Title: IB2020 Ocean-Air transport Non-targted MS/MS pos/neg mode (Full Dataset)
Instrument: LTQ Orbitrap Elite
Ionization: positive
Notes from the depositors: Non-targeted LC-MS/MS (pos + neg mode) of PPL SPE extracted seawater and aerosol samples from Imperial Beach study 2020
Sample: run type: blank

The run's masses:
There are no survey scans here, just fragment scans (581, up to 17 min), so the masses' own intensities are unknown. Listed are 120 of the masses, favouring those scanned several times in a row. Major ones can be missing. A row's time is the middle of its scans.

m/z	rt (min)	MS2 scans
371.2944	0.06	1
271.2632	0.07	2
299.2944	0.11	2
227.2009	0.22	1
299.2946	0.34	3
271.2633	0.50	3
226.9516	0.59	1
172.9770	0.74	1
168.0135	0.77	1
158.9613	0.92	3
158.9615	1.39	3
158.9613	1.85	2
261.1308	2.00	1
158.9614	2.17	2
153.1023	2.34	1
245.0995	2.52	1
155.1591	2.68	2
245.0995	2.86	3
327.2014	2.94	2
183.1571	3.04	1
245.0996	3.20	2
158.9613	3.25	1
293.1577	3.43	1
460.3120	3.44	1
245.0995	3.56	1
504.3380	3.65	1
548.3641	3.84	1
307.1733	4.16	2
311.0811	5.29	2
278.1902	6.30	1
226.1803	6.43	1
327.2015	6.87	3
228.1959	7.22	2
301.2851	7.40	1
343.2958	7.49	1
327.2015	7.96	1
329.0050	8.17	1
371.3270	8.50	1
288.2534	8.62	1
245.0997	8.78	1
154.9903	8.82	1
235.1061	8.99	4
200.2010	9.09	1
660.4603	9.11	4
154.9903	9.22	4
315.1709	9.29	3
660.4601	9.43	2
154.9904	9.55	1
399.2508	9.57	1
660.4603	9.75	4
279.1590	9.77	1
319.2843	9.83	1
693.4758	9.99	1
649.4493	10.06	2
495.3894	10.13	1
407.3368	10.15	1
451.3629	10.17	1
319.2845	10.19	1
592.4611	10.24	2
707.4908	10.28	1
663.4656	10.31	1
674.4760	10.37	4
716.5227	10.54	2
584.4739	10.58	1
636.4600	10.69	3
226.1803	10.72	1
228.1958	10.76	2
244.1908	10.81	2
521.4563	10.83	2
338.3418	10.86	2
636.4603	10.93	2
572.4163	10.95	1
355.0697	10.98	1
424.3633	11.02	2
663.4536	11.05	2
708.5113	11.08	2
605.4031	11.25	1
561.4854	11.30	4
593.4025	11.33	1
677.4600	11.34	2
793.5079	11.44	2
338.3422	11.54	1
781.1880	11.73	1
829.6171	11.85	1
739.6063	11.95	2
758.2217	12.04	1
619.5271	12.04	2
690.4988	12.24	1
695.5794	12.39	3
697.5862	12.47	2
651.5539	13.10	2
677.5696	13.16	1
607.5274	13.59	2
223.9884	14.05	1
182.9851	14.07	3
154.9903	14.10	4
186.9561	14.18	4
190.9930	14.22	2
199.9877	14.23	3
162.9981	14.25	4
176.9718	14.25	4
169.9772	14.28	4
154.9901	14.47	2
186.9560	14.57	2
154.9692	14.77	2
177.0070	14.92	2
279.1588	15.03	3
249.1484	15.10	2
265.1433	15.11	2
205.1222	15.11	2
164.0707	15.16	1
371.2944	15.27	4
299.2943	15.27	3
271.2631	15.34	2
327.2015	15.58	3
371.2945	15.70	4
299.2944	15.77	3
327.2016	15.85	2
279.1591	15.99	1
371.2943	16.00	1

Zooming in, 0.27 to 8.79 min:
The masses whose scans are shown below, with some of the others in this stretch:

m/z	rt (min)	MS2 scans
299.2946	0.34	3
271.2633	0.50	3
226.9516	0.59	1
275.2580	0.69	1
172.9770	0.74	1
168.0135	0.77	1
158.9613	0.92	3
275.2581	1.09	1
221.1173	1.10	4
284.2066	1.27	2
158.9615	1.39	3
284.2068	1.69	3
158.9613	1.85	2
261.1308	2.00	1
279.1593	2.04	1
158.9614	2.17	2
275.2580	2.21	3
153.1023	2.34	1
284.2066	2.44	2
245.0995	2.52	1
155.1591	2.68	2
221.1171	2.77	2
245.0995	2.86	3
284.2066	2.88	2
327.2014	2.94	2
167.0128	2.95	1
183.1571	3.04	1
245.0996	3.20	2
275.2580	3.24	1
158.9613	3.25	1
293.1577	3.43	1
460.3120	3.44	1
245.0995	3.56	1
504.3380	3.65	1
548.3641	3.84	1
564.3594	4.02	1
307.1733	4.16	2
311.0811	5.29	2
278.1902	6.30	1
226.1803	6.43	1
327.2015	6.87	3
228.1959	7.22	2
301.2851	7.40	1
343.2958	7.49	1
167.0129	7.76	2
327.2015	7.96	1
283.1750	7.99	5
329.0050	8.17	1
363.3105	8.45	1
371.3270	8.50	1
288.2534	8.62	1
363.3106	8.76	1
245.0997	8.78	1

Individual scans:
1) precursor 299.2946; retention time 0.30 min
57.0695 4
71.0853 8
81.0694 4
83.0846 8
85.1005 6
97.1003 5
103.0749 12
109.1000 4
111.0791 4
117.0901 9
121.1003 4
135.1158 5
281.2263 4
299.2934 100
Tentatively Methyl stearate, CCCCCCCCCCCCCCCCCC(=O)OC or a related isomer (C19H38O2, [M+H]+). Estimated probability 0.53.

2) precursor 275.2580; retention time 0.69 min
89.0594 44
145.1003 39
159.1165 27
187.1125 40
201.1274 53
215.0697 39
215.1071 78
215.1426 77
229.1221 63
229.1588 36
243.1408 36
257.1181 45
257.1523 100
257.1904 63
Low-mass fragments fit 89.0594 C4H9O2+. Possible markers: 89.0594 (polyethylene glycol unit).

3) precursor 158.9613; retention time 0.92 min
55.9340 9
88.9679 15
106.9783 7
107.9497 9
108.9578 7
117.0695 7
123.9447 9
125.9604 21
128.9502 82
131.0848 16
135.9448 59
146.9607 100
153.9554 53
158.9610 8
Likely salt cluster ion. Estimated probability 0.80.

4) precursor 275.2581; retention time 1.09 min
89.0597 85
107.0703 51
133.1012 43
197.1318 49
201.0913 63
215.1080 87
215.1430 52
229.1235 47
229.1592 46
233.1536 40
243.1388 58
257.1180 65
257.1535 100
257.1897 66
Low-mass fragments fit 107.0703 C4H11O3+, 89.0597 C4H9O2+. Possible markers: 89.0597 (polyethylene glycol unit).

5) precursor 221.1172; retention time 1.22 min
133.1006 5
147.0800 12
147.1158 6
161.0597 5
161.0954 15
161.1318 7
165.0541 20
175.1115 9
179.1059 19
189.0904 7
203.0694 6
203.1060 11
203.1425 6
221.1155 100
Losses from the precursor: H2O to 203.1060, C2H2O to 179.1059, C4H8 to 165.0541, C2H4O2 to 161.0954. Composition C13H17O3+; not identified further. A better scan would help confirm this. Estimated probability 0.98.

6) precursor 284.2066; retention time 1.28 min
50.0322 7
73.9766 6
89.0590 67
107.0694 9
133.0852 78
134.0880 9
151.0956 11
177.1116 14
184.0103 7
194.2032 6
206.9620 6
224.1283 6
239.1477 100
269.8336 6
Losses from the precursor: C2H7N to 239.1477. Fragments: 239.1477 C10H23O6+, 133.0852 C6H13O3+. Likely formula C12H26O6 ([M+NH4]+, ion C12H30NO6+). Estimated probability 0.90.
Structure candidates for C12H26O6 [M+NH4]+, most likely first: 0.51 3,6,9,12,15-Pentaoxaheptadecan-1-ol, CCOCCOCCOCCOCCOCCO | 0.49 none of these

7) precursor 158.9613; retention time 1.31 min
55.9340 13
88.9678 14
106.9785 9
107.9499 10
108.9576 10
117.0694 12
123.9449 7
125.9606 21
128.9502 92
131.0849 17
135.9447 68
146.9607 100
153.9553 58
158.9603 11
Likely salt cluster ion. Estimated probability 0.80.

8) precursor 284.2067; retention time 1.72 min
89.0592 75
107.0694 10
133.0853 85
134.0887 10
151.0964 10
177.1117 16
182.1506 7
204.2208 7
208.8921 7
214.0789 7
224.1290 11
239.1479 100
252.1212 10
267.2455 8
Losses from the precursor: C2H7N to 239.1479. Ion formula probably C12H30NO6+. A better scan would help confirm this. Estimated probability 0.75.

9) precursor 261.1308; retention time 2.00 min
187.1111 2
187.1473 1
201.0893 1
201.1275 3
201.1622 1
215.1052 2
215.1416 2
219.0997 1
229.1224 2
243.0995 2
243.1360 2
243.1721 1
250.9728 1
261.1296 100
Composition C10H22NaO6+; not identified further. Another ion of the same compound would help confirm this.

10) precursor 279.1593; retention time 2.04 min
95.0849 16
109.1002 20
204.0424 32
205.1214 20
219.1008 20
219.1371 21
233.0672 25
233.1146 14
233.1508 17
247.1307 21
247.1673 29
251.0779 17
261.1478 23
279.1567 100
Losses from the precursor: H2O to 261.1478, C2H4O2 to 219.1371. Fragments: 261.1478 C16H21O3+, 247.1307 C15H19O3+, 219.1371 C14H19O2+, 219.1008 C13H15O3+, 205.1214 C13H17O2+, 109.1002 C8H13+. Composition C16H23O4+; not identified further. Estimated probability 0.96.

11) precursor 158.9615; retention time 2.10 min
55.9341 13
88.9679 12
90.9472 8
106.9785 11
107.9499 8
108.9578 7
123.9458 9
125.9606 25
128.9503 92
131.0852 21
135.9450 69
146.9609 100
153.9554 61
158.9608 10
Likely salt cluster ion. Estimated probability 0.80.

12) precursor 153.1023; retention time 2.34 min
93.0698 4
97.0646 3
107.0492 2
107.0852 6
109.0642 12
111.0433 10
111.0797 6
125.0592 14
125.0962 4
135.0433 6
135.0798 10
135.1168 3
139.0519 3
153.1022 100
Peaks explained: 111.0797 C7H11O+, 109.0642 C7H9O+, 107.0492 C7H7O+, 97.0646 C6H9O+, 93.0698 C7H9+. Composition C8H13N2O+; not identified further.

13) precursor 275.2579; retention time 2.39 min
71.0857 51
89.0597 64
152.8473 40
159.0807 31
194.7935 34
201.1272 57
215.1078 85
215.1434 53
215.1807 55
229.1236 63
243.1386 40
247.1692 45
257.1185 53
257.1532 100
Low-mass fragments fit 89.0597 C4H9O2+, 71.0857 C5H11+. Possible markers: 89.0597 (polyethylene glycol unit).

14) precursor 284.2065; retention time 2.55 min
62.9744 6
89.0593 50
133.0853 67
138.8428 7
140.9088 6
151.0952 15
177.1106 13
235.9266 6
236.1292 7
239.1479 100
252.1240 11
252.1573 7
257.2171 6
Losses from the precursor: C2H7N to 239.1479. Assigned product ions: 239.1479 C10H23O6+, 151.0952 C6H15O4+, 133.0853 C6H13O3+, 89.0593 C4H9O2+. Likely formula C12H26O6 ([M+NH4]+, ion C12H30NO6+). Estimated probability 0.89.
Structure candidates for C12H26O6 [M+NH4]+, most likely first: 0.51 3,6,9,12,15-Pentaoxaheptadecan-1-ol, CCOCCOCCOCCOCCOCCO | 0.49 none of these

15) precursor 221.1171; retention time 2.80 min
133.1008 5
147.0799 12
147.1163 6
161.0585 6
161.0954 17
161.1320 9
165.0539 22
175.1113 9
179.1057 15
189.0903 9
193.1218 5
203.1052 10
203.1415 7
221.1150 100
Losses from the precursor: H2O to 203.1052, C2H2O to 179.1057, C4H8 to 165.0539, C2H4O2 to 161.0954. Composition C13H17O3+; not identified further. A better scan would help confirm this. Estimated probability 0.98.

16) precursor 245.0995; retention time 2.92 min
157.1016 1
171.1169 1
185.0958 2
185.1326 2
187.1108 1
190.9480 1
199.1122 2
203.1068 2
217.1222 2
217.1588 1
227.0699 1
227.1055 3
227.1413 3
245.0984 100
Low-mass fragments fit 171.1169 C13H15+.

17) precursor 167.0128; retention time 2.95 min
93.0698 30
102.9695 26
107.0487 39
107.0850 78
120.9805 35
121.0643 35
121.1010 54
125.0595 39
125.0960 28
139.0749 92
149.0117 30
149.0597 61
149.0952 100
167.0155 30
Unknown.

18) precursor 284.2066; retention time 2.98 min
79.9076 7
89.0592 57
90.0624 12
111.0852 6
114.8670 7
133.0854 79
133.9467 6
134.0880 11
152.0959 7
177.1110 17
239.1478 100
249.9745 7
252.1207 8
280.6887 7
Losses from the precursor: C2H7N to 239.1478. Ion formula probably C12H30NO6+. This spectrum alone may not be enough to confirm it. Estimated probability 0.64.

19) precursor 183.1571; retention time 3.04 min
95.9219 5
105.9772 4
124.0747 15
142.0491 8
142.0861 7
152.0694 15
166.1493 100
Unassigned.

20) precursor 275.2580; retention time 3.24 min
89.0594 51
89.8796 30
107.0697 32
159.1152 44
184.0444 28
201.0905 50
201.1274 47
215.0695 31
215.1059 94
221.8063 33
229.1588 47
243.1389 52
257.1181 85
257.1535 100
Low-mass fragments fit 107.0697 C4H11O3+, 89.0594 C4H9O2+. Possible markers: 89.0594 (polyethylene glycol unit).

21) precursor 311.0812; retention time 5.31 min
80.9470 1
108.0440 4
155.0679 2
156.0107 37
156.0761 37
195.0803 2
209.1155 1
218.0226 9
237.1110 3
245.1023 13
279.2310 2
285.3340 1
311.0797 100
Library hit: Sulfadimethoxine; C12H14N4O4S; [M+H]+; COc1cc(NS(=O)(=O)c2ccc(N)cc2)nc(OC)n1.

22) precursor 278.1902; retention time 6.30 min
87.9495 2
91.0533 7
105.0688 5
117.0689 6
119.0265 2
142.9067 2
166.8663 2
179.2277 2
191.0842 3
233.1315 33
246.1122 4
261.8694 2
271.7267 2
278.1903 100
Composition C20H24N+; not identified further. Estimated probability 1.00.

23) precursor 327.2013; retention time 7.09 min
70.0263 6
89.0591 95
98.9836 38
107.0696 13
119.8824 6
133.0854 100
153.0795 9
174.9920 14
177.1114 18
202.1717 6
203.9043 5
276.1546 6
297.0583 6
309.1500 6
heptaethylene glycol, OCCOCCOCCOCCOCCOCCOCCO or a close isomer (C14H30O8, [M+H]+). Estimated probability 0.90.
Structure candidates for C14H30O8 [M+H]+, most likely first: 0.46 heptaethylene glycol, OCCOCCOCCOCCOCCOCCOCCO | 0.54 none of these

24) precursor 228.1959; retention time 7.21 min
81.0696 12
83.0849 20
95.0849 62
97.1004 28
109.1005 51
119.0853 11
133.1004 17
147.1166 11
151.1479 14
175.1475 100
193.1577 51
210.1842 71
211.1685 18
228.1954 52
Composition C13H26NO2+; not identified further. Estimated probability 1.00.

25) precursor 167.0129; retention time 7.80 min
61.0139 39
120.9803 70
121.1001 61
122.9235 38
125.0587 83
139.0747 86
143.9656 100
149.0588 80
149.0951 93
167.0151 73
Likely inorganic or metal-containing ion. A better scan would help confirm this. Estimated probability 0.65.

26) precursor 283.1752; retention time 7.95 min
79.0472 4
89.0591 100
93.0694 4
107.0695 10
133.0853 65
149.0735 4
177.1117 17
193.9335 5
Composition C12H27O7+; not identified further. Estimated probability 1.00. Likely class: Organooxygen compounds. Possibly formed in the source.

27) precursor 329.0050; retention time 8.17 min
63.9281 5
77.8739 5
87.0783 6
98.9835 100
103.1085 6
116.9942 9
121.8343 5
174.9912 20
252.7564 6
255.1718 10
Assigned product ions: 116.9942 C2H6KO3+, 98.9835 C2H4KO2+. Likely formula C10H14N2O4S2 ([M+K]+, ion C10H14KN2O4S2+). Estimated probability 0.96.

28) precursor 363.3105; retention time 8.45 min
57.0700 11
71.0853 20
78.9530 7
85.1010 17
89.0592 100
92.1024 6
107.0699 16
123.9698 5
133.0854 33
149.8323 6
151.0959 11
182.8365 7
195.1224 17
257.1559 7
Peaks explained: 195.1224 C8H19O5+, 71.0853 C5H11+. Level 3: C20H42O5 | [M+H]+ | 3,6,9,12-Tetraoxatetracosan-1-ol or isomer | CCCCCCCCCCCCOCCOCCOCCOCCO Branching and double-bond position are not determined by this spectrum.

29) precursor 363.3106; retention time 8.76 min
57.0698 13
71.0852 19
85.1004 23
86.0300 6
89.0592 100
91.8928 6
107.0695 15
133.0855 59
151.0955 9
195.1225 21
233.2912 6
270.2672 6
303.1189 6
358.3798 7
Assigned product ions: 195.1225 C8H19O5+, 107.0695 C4H11O3+, 85.1004 C6H13+, 71.0852 C5H11+. Tentative: 3,6,9,12-Tetraoxatetracosan-1-ol (C20H42O5, [M+H]+), CCCCCCCCCCCCOCCOCCOCCOCCO, or a close isomer. Branching and double-bond position are not determined by this spectrum.

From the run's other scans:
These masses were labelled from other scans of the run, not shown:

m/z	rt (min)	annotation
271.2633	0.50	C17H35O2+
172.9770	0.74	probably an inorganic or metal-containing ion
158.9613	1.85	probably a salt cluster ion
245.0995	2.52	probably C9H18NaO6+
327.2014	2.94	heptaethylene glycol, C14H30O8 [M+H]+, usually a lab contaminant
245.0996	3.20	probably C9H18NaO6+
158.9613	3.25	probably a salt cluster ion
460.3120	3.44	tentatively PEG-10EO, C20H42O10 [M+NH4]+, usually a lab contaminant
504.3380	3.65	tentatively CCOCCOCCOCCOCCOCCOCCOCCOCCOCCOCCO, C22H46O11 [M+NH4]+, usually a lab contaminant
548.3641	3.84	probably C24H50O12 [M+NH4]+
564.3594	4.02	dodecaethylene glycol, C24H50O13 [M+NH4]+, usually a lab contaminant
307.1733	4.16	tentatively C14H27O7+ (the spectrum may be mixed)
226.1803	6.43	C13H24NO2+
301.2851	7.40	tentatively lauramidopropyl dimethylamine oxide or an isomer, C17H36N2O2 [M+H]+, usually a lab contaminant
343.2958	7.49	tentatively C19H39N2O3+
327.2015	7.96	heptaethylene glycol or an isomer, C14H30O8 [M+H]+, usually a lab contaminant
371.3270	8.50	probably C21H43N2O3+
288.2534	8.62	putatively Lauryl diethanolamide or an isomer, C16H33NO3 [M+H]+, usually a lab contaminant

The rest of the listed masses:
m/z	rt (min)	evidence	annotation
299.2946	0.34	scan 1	tentatively Methyl stearate or an isomer, C19H38O2 [M+H]+
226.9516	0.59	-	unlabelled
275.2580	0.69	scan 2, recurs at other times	unlabelled (perhaps background, or a peak's tail)
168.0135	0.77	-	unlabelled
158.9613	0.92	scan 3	probably a salt cluster ion
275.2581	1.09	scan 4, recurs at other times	unlabelled (perhaps background, or a peak's tail)
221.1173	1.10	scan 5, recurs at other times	probably C13H17O3+ (perhaps background, or a peak's tail)
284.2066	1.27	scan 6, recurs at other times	probably C12H26O6 [M+NH4]+ (perhaps background, or a peak's tail)
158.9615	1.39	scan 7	probably a salt cluster ion
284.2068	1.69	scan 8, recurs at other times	tentatively C12H30NO6+ (perhaps background, or a peak's tail)
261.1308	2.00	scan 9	probably C10H22NaO6+
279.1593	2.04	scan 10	C16H23O4+
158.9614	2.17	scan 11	probably a salt cluster ion
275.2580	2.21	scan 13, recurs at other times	unlabelled (perhaps background, or a peak's tail)
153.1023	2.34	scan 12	probably C8H13N2O+
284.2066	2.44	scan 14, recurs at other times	probably C12H26O6 [M+NH4]+ (perhaps background, or a peak's tail)
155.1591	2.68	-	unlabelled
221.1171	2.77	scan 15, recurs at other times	probably C13H17O3+ (perhaps background, or a peak's tail)
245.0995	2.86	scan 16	unlabelled
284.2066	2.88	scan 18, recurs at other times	tentatively C12H30NO6+ (perhaps background, or a peak's tail)
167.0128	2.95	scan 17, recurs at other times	unlabelled (perhaps background, or a peak's tail)
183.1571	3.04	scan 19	unlabelled
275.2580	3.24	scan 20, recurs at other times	unlabelled (perhaps background, or a peak's tail)
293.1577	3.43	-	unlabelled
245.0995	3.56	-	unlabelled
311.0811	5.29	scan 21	putatively Sulfadimethoxine, C12H14N4O4S [M+H]+, often an added standard
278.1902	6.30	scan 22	C20H24N+
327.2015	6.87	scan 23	heptaethylene glycol or an isomer, C14H30O8 [M+H]+, usually a lab contaminant
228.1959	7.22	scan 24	C13H26NO2+
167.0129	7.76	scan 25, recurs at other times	probably an inorganic or metal-containing ion (perhaps background, or a peak's tail)
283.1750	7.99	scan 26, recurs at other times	C12H27O7+ (perhaps background, or a peak's tail)
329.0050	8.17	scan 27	probably C10H14N2O4S2 [M+K]+
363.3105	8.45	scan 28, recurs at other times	tentatively 3,6,9,12-Tetraoxatetracosan-1-ol or an isomer, C20H42O5 [M+H]+, usually a lab contaminant (perhaps background, or a peak's tail)
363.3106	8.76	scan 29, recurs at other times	tentatively 3,6,9,12-Tetraoxatetracosan-1-ol or an isomer, C20H42O5 [M+H]+, usually a lab contaminant (perhaps background, or a peak's tail)
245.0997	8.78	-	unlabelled